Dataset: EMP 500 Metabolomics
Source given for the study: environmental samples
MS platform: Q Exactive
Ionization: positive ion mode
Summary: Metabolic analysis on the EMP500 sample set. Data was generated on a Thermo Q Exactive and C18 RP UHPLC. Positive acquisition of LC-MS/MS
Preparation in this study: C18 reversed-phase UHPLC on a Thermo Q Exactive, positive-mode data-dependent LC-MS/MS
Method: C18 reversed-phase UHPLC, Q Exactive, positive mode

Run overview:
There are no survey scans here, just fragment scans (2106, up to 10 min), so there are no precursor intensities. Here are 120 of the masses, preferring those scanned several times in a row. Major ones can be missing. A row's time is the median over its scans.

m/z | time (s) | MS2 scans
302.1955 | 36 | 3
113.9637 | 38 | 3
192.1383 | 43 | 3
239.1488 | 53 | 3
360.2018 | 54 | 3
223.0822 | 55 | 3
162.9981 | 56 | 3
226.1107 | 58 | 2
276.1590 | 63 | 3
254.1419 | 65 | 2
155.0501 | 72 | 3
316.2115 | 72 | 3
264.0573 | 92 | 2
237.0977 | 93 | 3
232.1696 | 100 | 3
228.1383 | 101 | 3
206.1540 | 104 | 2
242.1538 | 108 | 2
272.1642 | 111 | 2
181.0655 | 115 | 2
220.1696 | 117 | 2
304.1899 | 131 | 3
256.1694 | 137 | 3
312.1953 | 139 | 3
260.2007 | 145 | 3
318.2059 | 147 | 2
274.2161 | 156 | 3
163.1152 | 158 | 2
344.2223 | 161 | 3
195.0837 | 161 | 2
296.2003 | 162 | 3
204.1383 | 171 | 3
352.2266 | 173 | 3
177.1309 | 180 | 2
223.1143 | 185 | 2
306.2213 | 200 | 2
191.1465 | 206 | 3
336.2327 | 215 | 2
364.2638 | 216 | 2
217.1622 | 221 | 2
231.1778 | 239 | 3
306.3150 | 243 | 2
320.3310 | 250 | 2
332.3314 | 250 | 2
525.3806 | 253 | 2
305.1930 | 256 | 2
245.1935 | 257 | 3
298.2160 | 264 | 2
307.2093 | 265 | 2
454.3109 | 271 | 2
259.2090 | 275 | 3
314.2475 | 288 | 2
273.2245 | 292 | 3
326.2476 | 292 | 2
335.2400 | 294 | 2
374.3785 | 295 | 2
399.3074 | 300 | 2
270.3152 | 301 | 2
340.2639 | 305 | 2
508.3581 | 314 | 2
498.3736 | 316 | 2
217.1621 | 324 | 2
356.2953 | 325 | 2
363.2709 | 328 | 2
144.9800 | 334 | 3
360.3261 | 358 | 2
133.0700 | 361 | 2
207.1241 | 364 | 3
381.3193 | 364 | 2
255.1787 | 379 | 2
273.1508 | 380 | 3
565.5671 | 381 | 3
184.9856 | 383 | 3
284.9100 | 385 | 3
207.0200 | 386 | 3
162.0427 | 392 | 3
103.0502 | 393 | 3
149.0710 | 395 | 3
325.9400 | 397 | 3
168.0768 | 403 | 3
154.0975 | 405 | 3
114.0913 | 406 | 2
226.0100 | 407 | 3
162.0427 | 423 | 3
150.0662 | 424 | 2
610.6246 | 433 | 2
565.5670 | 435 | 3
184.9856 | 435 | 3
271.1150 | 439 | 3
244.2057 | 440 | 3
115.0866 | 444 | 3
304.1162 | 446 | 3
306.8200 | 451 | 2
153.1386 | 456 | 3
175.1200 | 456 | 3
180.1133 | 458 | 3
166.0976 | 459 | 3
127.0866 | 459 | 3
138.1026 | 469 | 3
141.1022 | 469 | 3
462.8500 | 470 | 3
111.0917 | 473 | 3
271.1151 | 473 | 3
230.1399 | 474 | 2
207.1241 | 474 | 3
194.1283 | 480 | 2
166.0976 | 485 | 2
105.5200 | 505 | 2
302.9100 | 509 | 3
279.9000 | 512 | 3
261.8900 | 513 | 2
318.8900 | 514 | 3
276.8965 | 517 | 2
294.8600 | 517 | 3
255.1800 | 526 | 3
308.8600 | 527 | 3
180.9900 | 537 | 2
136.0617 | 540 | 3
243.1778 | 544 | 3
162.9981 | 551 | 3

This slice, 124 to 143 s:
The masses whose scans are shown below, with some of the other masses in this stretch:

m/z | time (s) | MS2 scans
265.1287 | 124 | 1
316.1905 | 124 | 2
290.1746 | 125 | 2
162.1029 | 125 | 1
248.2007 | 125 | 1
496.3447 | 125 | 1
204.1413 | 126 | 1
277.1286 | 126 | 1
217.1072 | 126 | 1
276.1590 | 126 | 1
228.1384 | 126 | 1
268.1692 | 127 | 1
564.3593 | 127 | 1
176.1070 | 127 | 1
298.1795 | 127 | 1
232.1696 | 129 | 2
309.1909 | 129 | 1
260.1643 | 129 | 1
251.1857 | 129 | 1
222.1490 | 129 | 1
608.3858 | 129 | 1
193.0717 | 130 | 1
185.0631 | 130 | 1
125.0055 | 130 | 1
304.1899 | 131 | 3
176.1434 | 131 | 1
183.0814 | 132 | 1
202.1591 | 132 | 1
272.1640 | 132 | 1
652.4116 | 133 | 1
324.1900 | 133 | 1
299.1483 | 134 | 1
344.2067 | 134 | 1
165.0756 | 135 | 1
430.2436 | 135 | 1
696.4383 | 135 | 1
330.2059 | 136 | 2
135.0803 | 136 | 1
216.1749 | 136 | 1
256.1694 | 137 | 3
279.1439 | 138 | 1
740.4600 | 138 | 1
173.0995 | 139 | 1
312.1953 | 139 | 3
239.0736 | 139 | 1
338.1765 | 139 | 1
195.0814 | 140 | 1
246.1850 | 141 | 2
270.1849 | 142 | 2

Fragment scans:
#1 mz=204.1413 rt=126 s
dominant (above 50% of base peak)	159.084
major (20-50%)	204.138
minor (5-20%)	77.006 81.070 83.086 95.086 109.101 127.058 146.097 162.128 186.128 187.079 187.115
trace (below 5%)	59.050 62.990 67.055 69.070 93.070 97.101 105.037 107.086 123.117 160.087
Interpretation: C10H22NOS+; most likely C10H18OS as [M+NH4]+. No structure assigned. Estimated probability 0.75.
Annotated peaks:
- 59.050 C3H7O+
- 77.006 C2H5OS+
- 81.070 C6H9+
- 83.086 C6H11+
- 95.086 C7H11+
- 105.037 C4H9OS+ (C6H13N lost)
- 109.101 C8H13+
- 127.058 C7H11S+
- 159.084 C8H15OS+ (C2H7N lost)
- 187.115 C10H19OS+ (NH3 lost)

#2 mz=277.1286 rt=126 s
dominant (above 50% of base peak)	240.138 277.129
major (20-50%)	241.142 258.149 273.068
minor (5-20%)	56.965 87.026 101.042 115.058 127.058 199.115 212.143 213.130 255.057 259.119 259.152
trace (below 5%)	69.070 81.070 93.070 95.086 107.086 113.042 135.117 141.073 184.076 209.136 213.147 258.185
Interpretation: Best ion formula, uncertain: C12H21O7+. A better scan would help confirm this. Some main peaks are unassigned, so the spectrum may be mixed.

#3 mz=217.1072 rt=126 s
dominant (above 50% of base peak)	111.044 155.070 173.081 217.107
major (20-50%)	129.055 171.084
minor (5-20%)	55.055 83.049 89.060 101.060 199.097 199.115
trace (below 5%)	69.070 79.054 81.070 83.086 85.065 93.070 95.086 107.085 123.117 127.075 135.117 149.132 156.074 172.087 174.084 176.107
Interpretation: [M+H]+ of C10H16O5; best candidate, uncertain: Lactone G (AA-DEG), O=C1CCCCC(=O)OCCOCCO1. Estimated probability 0.61.
Ranked candidates for C10H16O5 [M+H]+:
- 61% Lactone G (AA-DEG), O=C1CCCCC(=O)OCCOCCO1
- 39% none of these
Annotated peaks:
- 55.055 C4H7+
- 83.049 C5H7O+
- 83.086 C6H11+
- 89.060 C4H9O2+
- 101.060 C5H9O2+
- 111.044 C6H7O2+
- 129.055 C6H9O3+ (C4H8O2 lost)
- 155.070 C8H11O3+ (C2H6O2 lost)
- 173.081 C8H13O4+ (C2H4O lost)
- 199.097 C10H15O4+ (H2O lost)
- 217.107 C10H17O5+ precursor

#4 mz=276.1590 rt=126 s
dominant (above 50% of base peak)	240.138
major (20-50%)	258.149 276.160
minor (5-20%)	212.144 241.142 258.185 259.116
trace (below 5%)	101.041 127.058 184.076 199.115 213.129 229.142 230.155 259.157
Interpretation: C16H22NO3+; most likely C16H21NO3 as [M+H]+. No structure assigned. Estimated probability 0.72.
Annotated peaks:
- 212.144 C15H18N+ (CH2O2 + H2O lost)
- 240.138 C16H18NO+ (2 H2O lost)
- 258.149 C16H20NO2+ (H2O lost)
- 276.160 C16H22NO3+ precursor

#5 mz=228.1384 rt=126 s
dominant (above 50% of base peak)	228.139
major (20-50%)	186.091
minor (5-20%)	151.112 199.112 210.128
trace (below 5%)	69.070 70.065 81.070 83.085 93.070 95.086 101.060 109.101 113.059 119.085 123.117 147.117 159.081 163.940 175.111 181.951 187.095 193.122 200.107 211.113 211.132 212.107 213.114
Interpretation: C15H18NO+; most likely C15H17NO as [M+H]+. No structure assigned. Estimated probability 0.76.
Annotated peaks:
- 70.065 C4H8N+
- 95.086 C7H11+
- 119.085 C9H11+
- 123.117 C9H15+
- 147.117 C11H15+ (C4H3NO lost)
- 151.112 C10H15O+ (C5H3N lost)
- 159.081 C11H11O+ (C4H7N lost)
- 186.091 C12H12NO+ (C3H6 lost)
- 199.112 C14H15O+ (CH3N lost)
- 200.107 C13H14NO+ (C2H4 lost)
- 210.128 C15H16N+ (H2O lost)
- 212.107 C14H14NO+ (CH4 lost)
- 228.139 C15H18NO+ precursor

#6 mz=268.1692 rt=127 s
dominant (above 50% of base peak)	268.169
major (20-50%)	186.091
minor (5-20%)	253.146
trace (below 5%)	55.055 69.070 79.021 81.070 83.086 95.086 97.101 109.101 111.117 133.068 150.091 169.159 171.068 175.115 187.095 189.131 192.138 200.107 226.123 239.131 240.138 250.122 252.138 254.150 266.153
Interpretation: Composition C18H22NO+; not identified further. Estimated probability 0.99.
Annotated peaks:
- 55.055 C4H7+
- 69.070 C5H9+
- 83.086 C6H11+
- 95.086 C7H11+
- 97.101 C7H13+
- 111.117 C8H15+
- 186.091 C12H12NO+ (C6H10 lost)
- 200.107 C13H14NO+ (C5H8 lost)
- 226.123 C15H16NO+ (C3H6 lost)
- 239.131 C16H17NO+•
- 240.138 C16H18NO+ (C2H4 lost)
- 252.138 C17H18NO+ (CH4 lost)
- 253.146 C17H19NO+•
- 268.169 C18H22NO+ precursor

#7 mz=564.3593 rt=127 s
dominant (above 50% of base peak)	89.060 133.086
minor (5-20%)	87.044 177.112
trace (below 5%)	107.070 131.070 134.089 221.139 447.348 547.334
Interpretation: [M+NH4]+, C24H50O13, OCCOCCOCCOCCOCCOCCOCCOCCOCCOCCOCCOCCO, dodecaethylene glycol [level 2] A positional isomer or stereoisomer could give the same spectrum.
Annotated peaks:
- 87.044 C4H7O2+
- 89.060 C4H9O2+
- 131.070 C6H11O3+
- 133.086 C6H13O3+
- 177.112 C8H17O4+
- 221.139 C10H21O5+
- 547.334 C24H51O13+ (NH3 lost)

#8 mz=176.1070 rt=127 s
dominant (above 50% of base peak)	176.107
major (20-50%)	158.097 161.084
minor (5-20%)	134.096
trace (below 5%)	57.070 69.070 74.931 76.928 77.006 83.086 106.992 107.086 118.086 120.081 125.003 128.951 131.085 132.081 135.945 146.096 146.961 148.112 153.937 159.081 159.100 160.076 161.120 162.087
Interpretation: Composition C11H14NO+; not identified further. Estimated probability 1.00.
Annotated peaks:
- 57.070 C4H9+
- 69.070 C5H9+
- 83.086 C6H11+ (C5H3NO lost)
- 131.085 C10H11+ (CH3NO lost)
- 134.096 C9H12N+ (C2H2O lost)
- 158.097 C11H12N+ (H2O lost)
- 160.076 C10H10NO+ (CH4 lost)
- 161.084 C10H11NO+•
- 176.107 C11H14NO+ precursor

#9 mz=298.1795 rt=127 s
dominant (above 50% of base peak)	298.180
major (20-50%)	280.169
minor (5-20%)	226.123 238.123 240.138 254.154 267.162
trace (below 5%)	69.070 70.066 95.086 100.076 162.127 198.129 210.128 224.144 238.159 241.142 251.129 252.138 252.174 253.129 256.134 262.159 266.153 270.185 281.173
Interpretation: Composition C19H24NO2+; not identified further. Estimated probability 1.00.
Annotated peaks:
- 162.127 C11H16N+
- 210.128 C15H16N+ (C4H8O2 lost)
- 226.123 C15H16NO+ (C4H8O lost)
- 238.123 C16H16NO+ (C3H8O lost)
- 238.159 C17H20N+ (C2H4O2 lost)
- 240.138 C16H18NO+ (C3H6O lost)
- 252.138 C17H18NO+ (C2H6O lost)
- 252.174 C18H22N+ (CH2O2 lost)
- 254.154 C17H20NO+ (C2H4O lost)
- 262.159 C19H20N+ (2 H2O lost)
- 267.162 C18H21NO+•
- 280.169 C19H22NO+ (H2O lost)
- 298.180 C19H24NO2+ precursor

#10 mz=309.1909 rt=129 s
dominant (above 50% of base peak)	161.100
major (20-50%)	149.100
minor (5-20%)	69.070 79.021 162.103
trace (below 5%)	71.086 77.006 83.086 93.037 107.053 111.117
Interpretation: Best ion formula, uncertain: C14H29O7+. Another ion of the same compound would help confirm this. Some main peaks are unassigned, so the spectrum may be mixed.

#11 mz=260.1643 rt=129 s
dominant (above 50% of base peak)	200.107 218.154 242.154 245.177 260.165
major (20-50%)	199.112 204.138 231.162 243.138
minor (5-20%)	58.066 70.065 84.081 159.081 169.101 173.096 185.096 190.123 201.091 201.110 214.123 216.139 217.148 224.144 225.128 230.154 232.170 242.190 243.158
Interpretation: C16H22NO2+; most likely C16H21NO2 as [M+H]+. No structure assigned. Estimated probability 0.85.
Annotated peaks:
- 58.066 C3H8N+
- 70.065 C4H8N+
- 84.081 C5H10N+
- 159.081 C11H11O+
- 169.101 C13H13+ (C3H9NO2 lost)
- 173.096 C12H13O+ (C4H9NO lost)
- 185.096 C13H13O+ (C3H9NO lost)
- 190.123 C12H16NO+ (C4H6O lost)
- 199.112 C14H15O+ (C2H7NO lost)
- 200.107 C13H14NO+ (C3H8O lost)
- 201.091 C13H13O2+ (C3H9N lost)
- 204.138 C13H18NO+ (C3H4O lost)
- 214.123 C14H16NO+ (C2H6O lost)
- 216.139 C14H18NO+ (C2H4O lost)
- 218.154 C14H20NO+ (C2H2O lost)
- 224.144 C16H18N+ (2 H2O lost)
- 225.128 C16H17O+ (H2O + NH3 lost)
- 230.154 C15H20NO+ (CH2O lost)
- 231.162 C15H21NO+•
- 232.170 C15H22NO+ (CO lost)
- 242.154 C16H20NO+ (H2O lost)
- 243.138 C16H19O2+ (NH3 lost)
- 260.165 C16H22NO2+ precursor

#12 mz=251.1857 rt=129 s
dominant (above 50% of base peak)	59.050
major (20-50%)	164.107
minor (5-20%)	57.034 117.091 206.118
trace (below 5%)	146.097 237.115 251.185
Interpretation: [M+H]+ of C12H26O5; best candidate, uncertain: Tetrapropylene glycol, CC(O)COC(C)COC(C)COC(C)CO. Estimated probability 0.51.
Ranked candidates for C12H26O5 [M+H]+:
- 51% Tetrapropylene glycol, CC(O)COC(C)COC(C)COC(C)CO
- 7% CC(O)COCC(C)OC(C)COCC(C)O
- 6% 1-[2-[2-(2-hydroxypropoxy)propoxy]propoxy]propan-2-ol, CC(O)COCC(C)OCC(C)OCC(C)O
- 4% 3-[3-[3-(3-hydroxypropoxy)propoxy]propoxy]propan-1-ol, OCCCOCCCOCCCOCCCO
- 32% none of these
Annotated peaks:
- 57.034 C3H5O+
- 59.050 C3H7O+
- 117.091 C6H13O2+
- 251.185 C12H27O5+ precursor

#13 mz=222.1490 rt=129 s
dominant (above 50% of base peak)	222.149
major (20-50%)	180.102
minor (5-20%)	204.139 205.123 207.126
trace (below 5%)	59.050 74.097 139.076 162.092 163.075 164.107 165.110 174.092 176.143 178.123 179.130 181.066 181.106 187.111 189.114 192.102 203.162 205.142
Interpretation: Composition C13H20NO2+; not identified further. Estimated probability 1.00.
Annotated peaks:
- 176.143 C12H18N+ (CH2O2 lost)
- 180.102 C10H14NO2+ (C3H6 lost)
- 192.102 C11H14NO2+ (C2H6 lost)
- 204.139 C13H18NO+ (H2O lost)
- 205.123 C13H17O2+ (NH3 lost)
- 207.126 C12H17NO2+•
- 222.149 C13H20NO2+ precursor

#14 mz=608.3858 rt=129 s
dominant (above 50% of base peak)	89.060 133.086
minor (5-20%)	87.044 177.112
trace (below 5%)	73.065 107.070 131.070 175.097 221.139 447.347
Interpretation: C26H54O14, [M+NH4]+: HO-PEG13-OH or an isomer (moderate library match). OCCOCCOCCOCCOCCOCCOCCOCCOCCOCCOCCOCCOCCO.
Annotated peaks:
- 73.065 C4H9O+
- 87.044 C4H7O2+
- 89.060 C4H9O2+
- 133.086 C6H13O3+
- 177.112 C8H17O4+
- 221.139 C10H21O5+

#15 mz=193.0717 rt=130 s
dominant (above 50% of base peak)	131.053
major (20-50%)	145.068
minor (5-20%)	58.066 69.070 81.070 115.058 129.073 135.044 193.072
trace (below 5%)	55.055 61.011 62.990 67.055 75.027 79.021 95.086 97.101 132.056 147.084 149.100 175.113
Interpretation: Formula candidates: C8H17OS2+, score 0.62. The first would be C8H16OS2 as [M+H]+. Assuming C8H17OS2+: fragments: 149.100 C7H17OS+, 145.068 C7H13OS+, 131.053 C6H11OS+, 129.073 C7H13S+, 115.058 C6H11S+, 95.086 C7H11+, 81.070 C6H9+, 79.021 C2H7OS+, 69.070 C5H9+. Neutral losses: CH4S to 145.068.

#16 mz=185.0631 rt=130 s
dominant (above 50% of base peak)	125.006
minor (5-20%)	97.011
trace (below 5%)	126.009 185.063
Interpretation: C9H13O2S+; most likely C9H12O2S as [M+H]+. No structure assigned. Estimated probability 0.90.
Annotated peaks:
- 97.011 C5H5S+ (C4H8O2 lost)
- 125.006 C6H5OS+ (C3H8O lost)
- 185.063 C9H13O2S+ precursor

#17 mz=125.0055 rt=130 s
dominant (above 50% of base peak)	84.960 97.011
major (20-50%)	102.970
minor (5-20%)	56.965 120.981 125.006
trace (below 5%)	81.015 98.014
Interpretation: Best ion formula, uncertain: C6H5OS+. Possibly formed in the source. Some main peaks are unassigned, so the spectrum may be mixed.

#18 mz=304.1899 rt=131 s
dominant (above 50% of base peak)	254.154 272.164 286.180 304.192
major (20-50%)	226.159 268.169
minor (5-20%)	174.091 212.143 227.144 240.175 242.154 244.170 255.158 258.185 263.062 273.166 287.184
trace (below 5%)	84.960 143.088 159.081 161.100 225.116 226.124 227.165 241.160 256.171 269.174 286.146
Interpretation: Best ion formula, uncertain: C18H26NO3+. Estimated probability 0.82.
Annotated peaks:
- 159.081 C11H11O+
- 174.091 C11H12NO+
- 212.143 C15H18N+ (C3H8O3 lost)
- 226.159 C16H20N+ (C2H6O3 lost)
- 227.144 C16H19O+ (C2H7NO2 lost)
- 240.175 C17H22N+ (CH2O2 + H2O lost)
- 242.154 C16H20NO+ (C2H6O2 lost)
- 244.170 C16H22NO+ (C2H4O2 lost)
- 254.154 C17H20NO+
- 258.185 C17H24NO+ (CH2O2 lost)
- 268.169 C18H22NO+ (2 H2O lost)
- 272.164 C17H22NO2+ (CH4O lost)
- 286.180 C18H24NO2+ (H2O lost)
- 304.192 C18H26NO3+ precursor

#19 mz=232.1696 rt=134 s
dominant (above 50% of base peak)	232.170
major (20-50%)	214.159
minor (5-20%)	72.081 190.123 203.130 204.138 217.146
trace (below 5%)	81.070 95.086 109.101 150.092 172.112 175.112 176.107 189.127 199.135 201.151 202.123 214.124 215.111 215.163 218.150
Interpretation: C15H22NO+; most likely C15H21NO as [M+H]+. No structure assigned. Estimated probability 0.83.
Ranked candidates for C15H21NO [M+H]+:
- 4% 2,2,4,6,8-pentamethyl-3,5,6,7-tetrahydrofuro[2,3-f]indole, Cc1c2c(c(C)c3c1NC(C)C3)OC(C)(C)C2
- 3% (1-ethyl-2,2,4-trimethylquinolin-7-yl)methanol, CCN1c2cc(CO)ccc2C(C)=CC1(C)C
- 3% 3-(4,4-dimethyl-2,3-dihydro-1H-quinolin-7-yl)but-2-en-1-ol, CC(=CCO)c1ccc2c(c1)NCCC2(C)C
- 90% none of these
Annotated peaks:
- 72.081 C4H10N+
- 176.107 C11H14NO+ (C4H8 lost)
- 189.127 C13H17O+ (C2H5N lost)
- 190.123 C12H16NO+ (C3H6 lost)
- 203.130 C13H17NO+•
- 204.138 C13H18NO+ (C2H4 lost)
- 214.159 C15H20N+ (H2O lost)
- 217.146 C14H19NO+•
- 232.170 C15H22NO+ precursor

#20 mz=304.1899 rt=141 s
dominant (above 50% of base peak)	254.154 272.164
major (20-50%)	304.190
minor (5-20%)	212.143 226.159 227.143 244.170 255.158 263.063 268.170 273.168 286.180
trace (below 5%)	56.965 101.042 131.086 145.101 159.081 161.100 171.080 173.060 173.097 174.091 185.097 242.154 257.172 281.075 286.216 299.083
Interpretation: Best ion formula, uncertain: C18H26NO3+. Estimated probability 0.82.
Annotated peaks:
- 212.143 C15H18N+ (C3H8O3 lost)
- 226.159 C16H20N+ (C2H6O3 lost)
- 227.143 C16H19O+ (C2H7NO2 lost)
- 244.170 C16H22NO+ (C2H4O2 lost)
- 254.154 C17H20NO+
- 268.170 C18H22NO+ (2 H2O lost)
- 272.164 C17H22NO2+ (CH4O lost)
- 286.180 C18H24NO2+ (H2O lost)
- 304.190 C18H26NO3+ precursor

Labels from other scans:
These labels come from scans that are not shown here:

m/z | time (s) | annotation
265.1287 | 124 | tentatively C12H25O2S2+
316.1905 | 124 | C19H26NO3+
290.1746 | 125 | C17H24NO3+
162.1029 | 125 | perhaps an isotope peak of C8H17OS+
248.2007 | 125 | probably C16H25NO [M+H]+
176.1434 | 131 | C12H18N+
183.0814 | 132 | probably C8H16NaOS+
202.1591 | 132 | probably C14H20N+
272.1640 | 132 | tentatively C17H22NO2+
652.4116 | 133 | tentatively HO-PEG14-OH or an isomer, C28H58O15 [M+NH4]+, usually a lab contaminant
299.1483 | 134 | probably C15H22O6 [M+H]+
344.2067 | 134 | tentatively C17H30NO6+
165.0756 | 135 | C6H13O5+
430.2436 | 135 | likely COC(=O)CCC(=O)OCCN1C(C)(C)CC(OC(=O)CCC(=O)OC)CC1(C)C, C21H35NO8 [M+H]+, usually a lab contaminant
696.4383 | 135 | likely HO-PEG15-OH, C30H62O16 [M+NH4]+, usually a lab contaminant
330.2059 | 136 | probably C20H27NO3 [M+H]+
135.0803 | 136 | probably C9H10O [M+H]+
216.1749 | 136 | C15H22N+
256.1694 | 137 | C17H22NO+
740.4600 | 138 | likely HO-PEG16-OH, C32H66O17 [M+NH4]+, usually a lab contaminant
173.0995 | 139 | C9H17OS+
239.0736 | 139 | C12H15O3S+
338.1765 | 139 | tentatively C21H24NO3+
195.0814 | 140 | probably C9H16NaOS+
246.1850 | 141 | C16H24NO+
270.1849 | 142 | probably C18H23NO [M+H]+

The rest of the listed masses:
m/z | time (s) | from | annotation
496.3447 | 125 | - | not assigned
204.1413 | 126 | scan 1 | probably C10H18OS [M+NH4]+
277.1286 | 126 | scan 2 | tentatively C12H21O7+ (the spectrum may be mixed)
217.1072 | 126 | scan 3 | tentatively Lactone G (AA-DEG), C10H16O5 [M+H]+, usually a lab contaminant
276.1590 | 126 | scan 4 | probably C16H21NO3 [M+H]+
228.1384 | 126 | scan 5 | probably C15H17NO [M+H]+
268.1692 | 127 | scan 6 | C18H22NO+
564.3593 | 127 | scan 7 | putatively dodecaethylene glycol, C24H50O13 [M+NH4]+, usually a lab contaminant
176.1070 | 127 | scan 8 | C11H14NO+
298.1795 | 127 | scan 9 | C19H24NO2+
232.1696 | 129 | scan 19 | probably C15H21NO [M+H]+
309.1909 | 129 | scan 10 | tentatively C14H29O7+ (the spectrum may be mixed)
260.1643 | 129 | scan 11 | probably C16H21NO2 [M+H]+
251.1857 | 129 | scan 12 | tentatively Tetrapropylene glycol, C12H26O5 [M+H]+, usually a lab contaminant
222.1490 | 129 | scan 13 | C13H20NO2+
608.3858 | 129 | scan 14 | tentatively HO-PEG13-OH or an isomer, C26H54O14 [M+NH4]+, usually a lab contaminant
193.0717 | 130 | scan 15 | not assigned
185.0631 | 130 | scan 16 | probably C9H12O2S [M+H]+
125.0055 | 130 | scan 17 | tentatively C6H5OS+ (the spectrum may be mixed)
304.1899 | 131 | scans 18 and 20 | tentatively C18H26NO3+
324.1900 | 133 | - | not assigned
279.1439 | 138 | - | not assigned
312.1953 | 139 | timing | probably [M+H-H2O]+ of the molecule that gives 330.2059 (C20H27NO3)

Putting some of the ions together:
- At 136 s, 2 masses probably come from one molecule, C20H27NO3: 330.2059 [M+H]+ and 312.1953 [M+H-H2O]+.